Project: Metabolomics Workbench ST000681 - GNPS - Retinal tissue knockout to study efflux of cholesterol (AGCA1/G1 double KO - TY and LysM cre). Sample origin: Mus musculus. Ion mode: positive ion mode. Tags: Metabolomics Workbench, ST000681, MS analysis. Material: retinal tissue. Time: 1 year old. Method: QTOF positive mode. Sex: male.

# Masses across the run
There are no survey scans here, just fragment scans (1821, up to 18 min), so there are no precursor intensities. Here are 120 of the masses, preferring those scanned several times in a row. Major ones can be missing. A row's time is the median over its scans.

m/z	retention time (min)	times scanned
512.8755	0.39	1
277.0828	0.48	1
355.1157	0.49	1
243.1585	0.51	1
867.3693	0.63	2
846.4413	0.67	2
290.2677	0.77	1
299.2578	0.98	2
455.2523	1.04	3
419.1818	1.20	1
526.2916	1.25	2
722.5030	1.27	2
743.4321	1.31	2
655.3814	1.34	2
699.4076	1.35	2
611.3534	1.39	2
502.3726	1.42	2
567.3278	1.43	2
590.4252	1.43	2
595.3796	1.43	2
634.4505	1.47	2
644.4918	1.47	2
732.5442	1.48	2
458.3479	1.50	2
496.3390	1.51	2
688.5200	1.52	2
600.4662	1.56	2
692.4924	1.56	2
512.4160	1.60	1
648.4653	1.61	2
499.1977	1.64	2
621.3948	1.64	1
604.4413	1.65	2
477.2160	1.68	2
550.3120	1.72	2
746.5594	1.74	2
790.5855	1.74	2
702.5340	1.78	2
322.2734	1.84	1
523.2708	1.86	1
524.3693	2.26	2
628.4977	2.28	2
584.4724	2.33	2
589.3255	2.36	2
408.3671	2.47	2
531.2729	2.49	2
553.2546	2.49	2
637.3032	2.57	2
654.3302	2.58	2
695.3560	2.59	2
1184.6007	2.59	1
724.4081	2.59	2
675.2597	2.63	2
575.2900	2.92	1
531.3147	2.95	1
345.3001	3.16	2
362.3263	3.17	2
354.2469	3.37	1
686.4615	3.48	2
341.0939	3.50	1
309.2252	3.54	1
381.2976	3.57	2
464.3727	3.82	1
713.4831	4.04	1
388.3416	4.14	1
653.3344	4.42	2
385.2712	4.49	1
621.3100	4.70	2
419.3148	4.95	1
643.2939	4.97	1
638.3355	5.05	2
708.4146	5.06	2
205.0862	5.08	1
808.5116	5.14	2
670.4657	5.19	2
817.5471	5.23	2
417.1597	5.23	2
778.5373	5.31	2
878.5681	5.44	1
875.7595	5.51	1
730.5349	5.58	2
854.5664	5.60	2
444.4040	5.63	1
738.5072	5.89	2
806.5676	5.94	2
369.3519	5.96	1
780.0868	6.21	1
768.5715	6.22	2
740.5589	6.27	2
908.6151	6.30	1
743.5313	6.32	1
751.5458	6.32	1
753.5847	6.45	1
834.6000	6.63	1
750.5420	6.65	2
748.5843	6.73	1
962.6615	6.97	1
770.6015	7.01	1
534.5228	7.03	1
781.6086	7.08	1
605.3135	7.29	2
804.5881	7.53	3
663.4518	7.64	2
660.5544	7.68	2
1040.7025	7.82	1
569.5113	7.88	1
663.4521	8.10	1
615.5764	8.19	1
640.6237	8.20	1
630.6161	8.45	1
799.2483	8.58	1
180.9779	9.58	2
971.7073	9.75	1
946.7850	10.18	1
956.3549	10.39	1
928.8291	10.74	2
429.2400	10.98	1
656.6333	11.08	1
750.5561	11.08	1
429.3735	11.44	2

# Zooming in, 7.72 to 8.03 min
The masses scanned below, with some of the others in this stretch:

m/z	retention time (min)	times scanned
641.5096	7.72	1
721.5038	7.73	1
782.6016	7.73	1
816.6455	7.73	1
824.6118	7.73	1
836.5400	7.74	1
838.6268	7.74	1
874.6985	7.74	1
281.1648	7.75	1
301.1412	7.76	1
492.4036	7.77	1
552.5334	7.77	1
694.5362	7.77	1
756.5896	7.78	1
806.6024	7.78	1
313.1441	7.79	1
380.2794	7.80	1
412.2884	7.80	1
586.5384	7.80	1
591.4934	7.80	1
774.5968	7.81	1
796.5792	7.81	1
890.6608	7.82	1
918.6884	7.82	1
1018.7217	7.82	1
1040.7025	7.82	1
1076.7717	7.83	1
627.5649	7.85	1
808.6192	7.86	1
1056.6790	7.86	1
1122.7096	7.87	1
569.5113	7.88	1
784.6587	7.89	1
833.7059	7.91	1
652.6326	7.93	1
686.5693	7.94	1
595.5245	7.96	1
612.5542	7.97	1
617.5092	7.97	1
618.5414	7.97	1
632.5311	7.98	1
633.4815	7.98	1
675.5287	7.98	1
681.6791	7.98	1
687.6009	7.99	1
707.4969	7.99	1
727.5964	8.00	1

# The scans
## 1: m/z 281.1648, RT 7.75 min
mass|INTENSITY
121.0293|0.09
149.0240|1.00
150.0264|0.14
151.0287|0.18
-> C16H23O4+; most likely C16H22O4 as [M+H]+. No structure assigned. Class: Benzene and substituted derivatives. The selected precursor is its M+2 isotope peak.

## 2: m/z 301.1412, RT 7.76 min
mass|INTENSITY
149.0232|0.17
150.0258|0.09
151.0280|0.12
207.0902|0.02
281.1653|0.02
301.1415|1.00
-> C16H22NaO4+; most likely C16H22O4 as [M+Na]+. No structure assigned.

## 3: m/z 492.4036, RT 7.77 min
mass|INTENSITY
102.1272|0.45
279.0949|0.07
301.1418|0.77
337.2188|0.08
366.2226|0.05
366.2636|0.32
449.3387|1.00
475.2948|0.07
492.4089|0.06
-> Best ion formula, uncertain: C30H54NO4+. A better scan would help confirm this. Some main peaks are unassigned, so the spectrum may be mixed.

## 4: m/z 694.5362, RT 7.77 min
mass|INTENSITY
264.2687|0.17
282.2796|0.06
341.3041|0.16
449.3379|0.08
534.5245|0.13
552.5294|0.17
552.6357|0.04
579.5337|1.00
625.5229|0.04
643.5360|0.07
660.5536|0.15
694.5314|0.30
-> Best ion formula, uncertain: C37H77NO8P+.

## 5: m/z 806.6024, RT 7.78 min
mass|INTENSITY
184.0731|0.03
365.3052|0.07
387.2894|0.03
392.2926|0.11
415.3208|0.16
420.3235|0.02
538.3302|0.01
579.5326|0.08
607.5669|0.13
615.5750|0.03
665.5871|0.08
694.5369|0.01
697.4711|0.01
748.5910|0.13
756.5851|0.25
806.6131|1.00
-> Best ion formula, uncertain: C47H85NO7P+.
Peak assignments: 184.0731: C5H15NO4P+; 365.3052: C23H41O3+; 387.2894: C25H39O3+; 392.2926: C20H43NO4P+; 415.3208: C27H43O3+; 420.3235: C22H47NO4P+; 538.3302: C29H49NO6P+; 607.5669: C39H75O4+ (C8H10NO3P lost); 615.5750: C41H75O3+ (C6H10NO4P lost); 694.5369: C44H73NO3P+; 806.6131: C47H85NO7P+ (precursor)

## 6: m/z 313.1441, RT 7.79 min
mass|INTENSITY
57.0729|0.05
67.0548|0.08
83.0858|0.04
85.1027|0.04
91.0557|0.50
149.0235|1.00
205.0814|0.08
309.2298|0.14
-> Likely Benzyl butyl phthalate, CCCCOC(=O)c1ccccc1C(=O)OCc1ccccc1 or a close isomer (C19H20O4, [M+H]+). A better scan would help confirm this.
Possible structures for C19H20O4 [M+H]+ (probability): Benzyl butyl phthalate, CCCCOC(=O)c1ccccc1C(=O)OCc1ccccc1 (35%); not listed (65%)
Peak assignments: 67.0548: C5H7+; 83.0858: C6H11+; 149.0235: C8H5O3+ (C11H16O lost)

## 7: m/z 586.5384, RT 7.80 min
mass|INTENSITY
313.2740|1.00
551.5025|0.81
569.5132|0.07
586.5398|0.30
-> The fragments point to diacylglycerol: DG 16:0_16:0, C35H68O5, [M+NH4]+.
Peak assignments: 313.2740: C19H37O3+; 551.5025: C35H67O4+ (H2O + NH3 lost); 569.5132: C35H69O5+ (NH3 lost); 586.5398: C35H72NO5+ (precursor)

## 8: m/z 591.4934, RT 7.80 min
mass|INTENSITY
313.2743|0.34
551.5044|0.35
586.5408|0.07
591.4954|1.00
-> Appears at about the same time as scan 7, and together they fit one molecule, C35H68O5, as [M+NH4]+ there and [M+Na]+ here. That would make the ion C35H68NaO5+.
Peak assignments: 313.2743: C19H37O3+; 591.4954: C35H68NaO5+ (precursor)

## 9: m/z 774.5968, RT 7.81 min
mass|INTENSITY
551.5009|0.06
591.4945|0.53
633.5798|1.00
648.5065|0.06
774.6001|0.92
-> Fragments are those of a phosphatidylethanolamine. Mass fits PE 38:1, C43H84NO8P, as [M+H]+.
Peak assignments: 633.5798: C41H77O4+ (C2H8NO4P lost); 774.6001: C43H85NO8P+ (precursor)

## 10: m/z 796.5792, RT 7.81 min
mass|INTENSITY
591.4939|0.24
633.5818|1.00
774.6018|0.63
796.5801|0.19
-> Elutes with scan 9, and together they fit one molecule, C43H84NO8P, as [M+H]+ there and [M+Na]+ here. That would make the ion C43H84NNaO8P+.
Peak assignments: 591.4939: C37H68O3P+; 796.5801: C43H84NNaO8P+ (precursor)

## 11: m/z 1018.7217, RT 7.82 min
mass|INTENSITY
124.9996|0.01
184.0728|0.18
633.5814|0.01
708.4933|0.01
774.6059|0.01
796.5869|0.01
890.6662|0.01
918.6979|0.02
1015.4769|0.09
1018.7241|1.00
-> Probably PC 54:12, C62H100NO8P, as [M+H]+.
Peak assignments: 124.9996: C2H6O4P+; 184.0728: C5H15NO4P+; 633.5814: C41H77O4+; 1018.7241: C62H101NO8P+ (precursor)

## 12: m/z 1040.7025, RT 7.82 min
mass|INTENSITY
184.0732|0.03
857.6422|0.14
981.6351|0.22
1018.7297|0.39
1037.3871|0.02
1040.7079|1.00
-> Comes out with scan 11, and together they fit one molecule, C62H100NO8P, as [M+H]+ there and [M+Na]+ here. So this ion is probably C62H100NNaO8P+.

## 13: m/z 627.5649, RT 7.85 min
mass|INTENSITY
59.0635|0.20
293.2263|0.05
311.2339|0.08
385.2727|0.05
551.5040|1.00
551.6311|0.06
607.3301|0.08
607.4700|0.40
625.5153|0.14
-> Best ion formula, uncertain: C37H75N2O5+. This ion alone may not settle the call.
Peak assignments: 293.2263: C22H29+; 311.2339: C17H31N2O3+; 551.5040: C35H67O4+ (C2H8N2O lost)

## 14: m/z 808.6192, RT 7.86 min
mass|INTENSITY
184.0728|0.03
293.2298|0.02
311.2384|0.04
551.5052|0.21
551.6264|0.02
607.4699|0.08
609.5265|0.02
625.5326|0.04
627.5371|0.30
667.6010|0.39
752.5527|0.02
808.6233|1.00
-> Best ion formula, uncertain: C47H87NO7P+. Class: Glycerophospholipids.
Peak assignments: 184.0728: C5H15NO4P+; 311.2384: C22H31O+; 551.5052: C35H67O4+; 607.4699: C33H68O7P+; 627.5371: C41H71O4+ (C6H16NO3P lost); 667.6010: C45H79O3+ (C2H8NO4P lost); 808.6233: C47H87NO7P+ (precursor)

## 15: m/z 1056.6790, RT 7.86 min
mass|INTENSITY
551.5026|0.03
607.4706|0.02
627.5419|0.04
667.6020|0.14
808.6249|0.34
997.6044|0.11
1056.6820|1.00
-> Comes out with scan 11, and together they fit one molecule, C62H100NO8P, as [M+H]+ there and [M+K]+ here. Probably PC 54:12, C62H100NO8P, as [M+K]+. This ion alone may not settle the call.
Peak assignments: 667.6020: C45H79O3+; 1056.6820: C62H100KNO8P+ (precursor)

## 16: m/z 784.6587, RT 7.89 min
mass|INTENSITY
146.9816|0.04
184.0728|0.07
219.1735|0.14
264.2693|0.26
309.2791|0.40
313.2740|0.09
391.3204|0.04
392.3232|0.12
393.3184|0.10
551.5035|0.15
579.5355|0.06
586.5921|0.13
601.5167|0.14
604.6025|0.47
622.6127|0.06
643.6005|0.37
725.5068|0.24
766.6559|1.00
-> Probably HexCer 40:1;O2, C46H89NO8, as [M+H]+.
Peak assignments: 264.2693: C18H34N+; 309.2791: C20H37O2+; 313.2740: C19H37O3+; 391.3204: C25H43O3+; 393.3184: C28H41O+; 551.5035: C35H67O4+; 579.5355: C37H71O4+; 586.5921: C40H76NO+ (C6H14O7 lost); 604.6025: C40H78NO2+ (C6H12O6 lost); 622.6127: C40H80NO3+ (C6H10O5 lost); 643.6005: C43H79O3+; 766.6559: C46H88NO7+ (H2O lost)

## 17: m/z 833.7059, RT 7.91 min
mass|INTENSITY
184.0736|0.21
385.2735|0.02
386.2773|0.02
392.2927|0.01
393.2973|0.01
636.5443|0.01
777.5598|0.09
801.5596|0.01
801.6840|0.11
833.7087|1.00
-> Best ion formula, uncertain: C47H98N2O7P+. A better scan would help confirm this.
Peak assignments: 184.0736: C5H15NO4P+; 392.2927: C20H43NO4P+; 801.6840: C46H94N2O6P+ (CH4O lost); 833.7087: C47H98N2O7P+ (precursor)

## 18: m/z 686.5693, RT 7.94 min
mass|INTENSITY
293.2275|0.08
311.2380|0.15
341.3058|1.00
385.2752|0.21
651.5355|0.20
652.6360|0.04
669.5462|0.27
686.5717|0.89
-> Lipid: DG 18:0_22:6 (C43H72O5, [M+NH4]+).
Peak assignments: 293.2275: C22H29+; 311.2380: C22H31O+; 341.3058: C21H41O3+; 385.2752: C25H37O3+; 651.5355: C43H71O4+ (H2O + NH3 lost); 669.5462: C43H73O5+ (NH3 lost); 686.5717: C43H76NO5+ (precursor)

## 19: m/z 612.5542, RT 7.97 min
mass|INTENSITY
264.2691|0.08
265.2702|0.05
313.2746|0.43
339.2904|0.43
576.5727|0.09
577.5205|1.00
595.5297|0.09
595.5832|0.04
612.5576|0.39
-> The fragments point to diacylglycerol: DG 16:0_18:1, C37H70O5, [M+NH4]+.
Peak assignments: 264.2691: C18H34N+; 313.2746: C19H37O3+; 339.2904: C21H39O3+; 577.5205: C37H69O4+ (H2O + NH3 lost); 595.5297: C37H71O5+ (NH3 lost); 612.5576: C37H74NO5+ (precursor)

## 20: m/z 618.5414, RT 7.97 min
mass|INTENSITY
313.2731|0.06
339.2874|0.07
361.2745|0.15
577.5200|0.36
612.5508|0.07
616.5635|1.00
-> Likely inorganic or metal-containing ion.

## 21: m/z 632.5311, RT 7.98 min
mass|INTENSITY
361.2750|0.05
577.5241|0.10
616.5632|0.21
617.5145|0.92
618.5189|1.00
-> Likely inorganic or metal-containing ion.

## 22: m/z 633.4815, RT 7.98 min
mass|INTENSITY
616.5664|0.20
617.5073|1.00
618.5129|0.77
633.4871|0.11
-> Appears at about the same time as scan 19, and the two masses fit one molecule, C37H70O5, as [M+NH4]+ there and [M+K]+ here. The ion is then C37H70KO5+.

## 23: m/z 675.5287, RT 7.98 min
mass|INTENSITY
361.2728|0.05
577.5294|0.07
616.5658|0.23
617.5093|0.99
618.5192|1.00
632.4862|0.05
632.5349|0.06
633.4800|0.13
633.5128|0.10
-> Likely inorganic or metal-containing ion.

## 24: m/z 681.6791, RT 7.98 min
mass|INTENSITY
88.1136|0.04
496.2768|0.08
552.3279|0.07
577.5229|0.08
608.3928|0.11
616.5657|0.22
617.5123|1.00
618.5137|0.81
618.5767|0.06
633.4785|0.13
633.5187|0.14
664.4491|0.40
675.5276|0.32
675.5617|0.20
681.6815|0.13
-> Likely inorganic or metal-containing ion.

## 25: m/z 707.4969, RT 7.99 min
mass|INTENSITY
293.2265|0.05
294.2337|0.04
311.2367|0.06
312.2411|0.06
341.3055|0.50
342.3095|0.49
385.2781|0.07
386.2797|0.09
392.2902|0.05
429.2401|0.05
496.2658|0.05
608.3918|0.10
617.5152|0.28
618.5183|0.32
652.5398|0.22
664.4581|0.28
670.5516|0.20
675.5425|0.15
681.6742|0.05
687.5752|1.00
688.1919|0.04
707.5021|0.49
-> Appears at about the same time as scan 18, and the two masses fit one molecule, C43H72O5, as [M+NH4]+ there and [M+K]+ here. The ion is then C43H72KO5+.

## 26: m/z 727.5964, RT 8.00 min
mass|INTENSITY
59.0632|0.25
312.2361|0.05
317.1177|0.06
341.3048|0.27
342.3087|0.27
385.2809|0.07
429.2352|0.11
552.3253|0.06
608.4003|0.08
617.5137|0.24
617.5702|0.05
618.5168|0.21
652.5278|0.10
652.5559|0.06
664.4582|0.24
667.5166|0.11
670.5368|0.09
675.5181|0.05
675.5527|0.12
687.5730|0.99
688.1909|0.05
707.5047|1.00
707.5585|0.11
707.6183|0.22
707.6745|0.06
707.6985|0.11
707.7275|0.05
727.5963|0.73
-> Best ion formula, uncertain: C45H79N2O5+. This ion alone may not settle the call.

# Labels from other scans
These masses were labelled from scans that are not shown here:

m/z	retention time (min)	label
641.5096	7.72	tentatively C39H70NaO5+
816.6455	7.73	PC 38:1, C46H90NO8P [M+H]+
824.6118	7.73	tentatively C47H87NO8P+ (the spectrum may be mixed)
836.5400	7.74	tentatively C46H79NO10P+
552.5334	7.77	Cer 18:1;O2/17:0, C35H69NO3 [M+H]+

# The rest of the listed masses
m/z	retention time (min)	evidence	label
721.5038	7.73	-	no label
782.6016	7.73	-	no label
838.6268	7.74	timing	probably [M+Na]+ of the molecule that gives 816.6455 (PC 38:1)
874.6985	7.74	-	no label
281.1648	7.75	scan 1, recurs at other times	perhaps an isotope peak of C16H23O4+ (perhaps background, or a peak's tail)
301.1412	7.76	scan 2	probably C16H22O4 [M+Na]+
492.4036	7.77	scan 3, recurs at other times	tentatively C30H54NO4+ (the spectrum may be mixed) (perhaps background, or a peak's tail)
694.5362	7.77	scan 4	tentatively C37H77NO8P+
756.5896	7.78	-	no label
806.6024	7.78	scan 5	tentatively C47H85NO7P+
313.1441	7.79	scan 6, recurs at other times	likely Benzyl butyl phthalate or an isomer, C19H20O4 [M+H]+, usually a lab contaminant (perhaps background, or a peak's tail)
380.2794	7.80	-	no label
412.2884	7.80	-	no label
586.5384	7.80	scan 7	DG 16:0_16:0, C35H68O5 [M+NH4]+
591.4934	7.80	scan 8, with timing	probably [M+Na]+ of the molecule that gives 586.5384 (DG 16:0_16:0)
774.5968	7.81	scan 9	PE 38:1, C43H84NO8P [M+H]+
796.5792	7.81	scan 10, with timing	probably [M+Na]+ of the molecule that gives 774.5968 (PE 38:1)
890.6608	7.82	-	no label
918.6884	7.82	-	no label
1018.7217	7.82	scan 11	likely PC 54:12, C62H100NO8P [M+H]+
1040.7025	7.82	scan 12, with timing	probably [M+Na]+ of the molecule that gives 1018.7217 (likely PC 54:12)
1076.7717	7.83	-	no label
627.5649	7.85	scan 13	tentatively C37H75N2O5+
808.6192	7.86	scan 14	tentatively C47H87NO7P+
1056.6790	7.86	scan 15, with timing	probably [M+K]+ of the molecule that gives 1018.7217 (likely PC 54:12)
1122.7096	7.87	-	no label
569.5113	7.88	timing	probably [M+H]+ of the molecule that gives 586.5384 (DG 16:0_16:0)
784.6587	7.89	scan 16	likely HexCer 40:1;O2, C46H89NO8 [M+H]+
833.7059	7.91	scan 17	tentatively C47H98N2O7P+
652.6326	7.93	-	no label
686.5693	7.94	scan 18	DG 18:0_22:6, C43H72O5 [M+NH4]+
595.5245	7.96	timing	probably [M+H]+ of the molecule that gives 612.5542 (DG 16:0_18:1)
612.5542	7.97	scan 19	DG 16:0_18:1, C37H70O5 [M+NH4]+
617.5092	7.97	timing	probably [M+Na]+ of the molecule that gives 612.5542 (DG 16:0_18:1)
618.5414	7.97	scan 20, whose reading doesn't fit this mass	no label
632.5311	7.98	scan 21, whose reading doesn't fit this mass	no label
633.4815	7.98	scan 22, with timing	probably [M+K]+ of the molecule that gives 612.5542 (DG 16:0_18:1)
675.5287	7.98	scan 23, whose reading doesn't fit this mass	no label
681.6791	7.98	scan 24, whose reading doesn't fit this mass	no label
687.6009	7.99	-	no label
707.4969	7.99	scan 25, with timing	probably [M+K]+ of the molecule that gives 686.5693 (DG 18:0_22:6)
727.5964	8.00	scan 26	tentatively C45H79N2O5+

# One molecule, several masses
- At 7.73 min, 2 masses probably come from one molecule, PC 38:1 (C46H90NO8P): 816.6455 [M+H]+ and 838.6268 [M+Na]+.
- At 7.80 min, 3 masses probably come from one molecule, DG 16:0_16:0 (C35H68O5): 586.5384 [M+NH4]+, 569.5113 [M+H]+ and 591.4934 [M+Na]+.
- At 7.81 min, 2 masses probably come from one molecule, PE 38:1 (C43H84NO8P): 774.5968 [M+H]+ and 796.5792 [M+Na]+.
- At 7.82 min, 3 masses probably come from one molecule, likely PC 54:12 (C62H100NO8P): 1018.7217 [M+H]+, 1040.7025 [M+Na]+ and 1056.6790 [M+K]+.
- At 7.94 min, 2 masses probably come from one molecule, DG 18:0_22:6 (C43H72O5): 686.5693 [M+NH4]+ and 707.4969 [M+K]+.
- At 7.97 min, 4 masses probably come from one molecule, DG 16:0_18:1 (C37H70O5): 612.5542 [M+NH4]+, 595.5245 [M+H]+, 617.5092 [M+Na]+ and 633.4815 [M+K]+.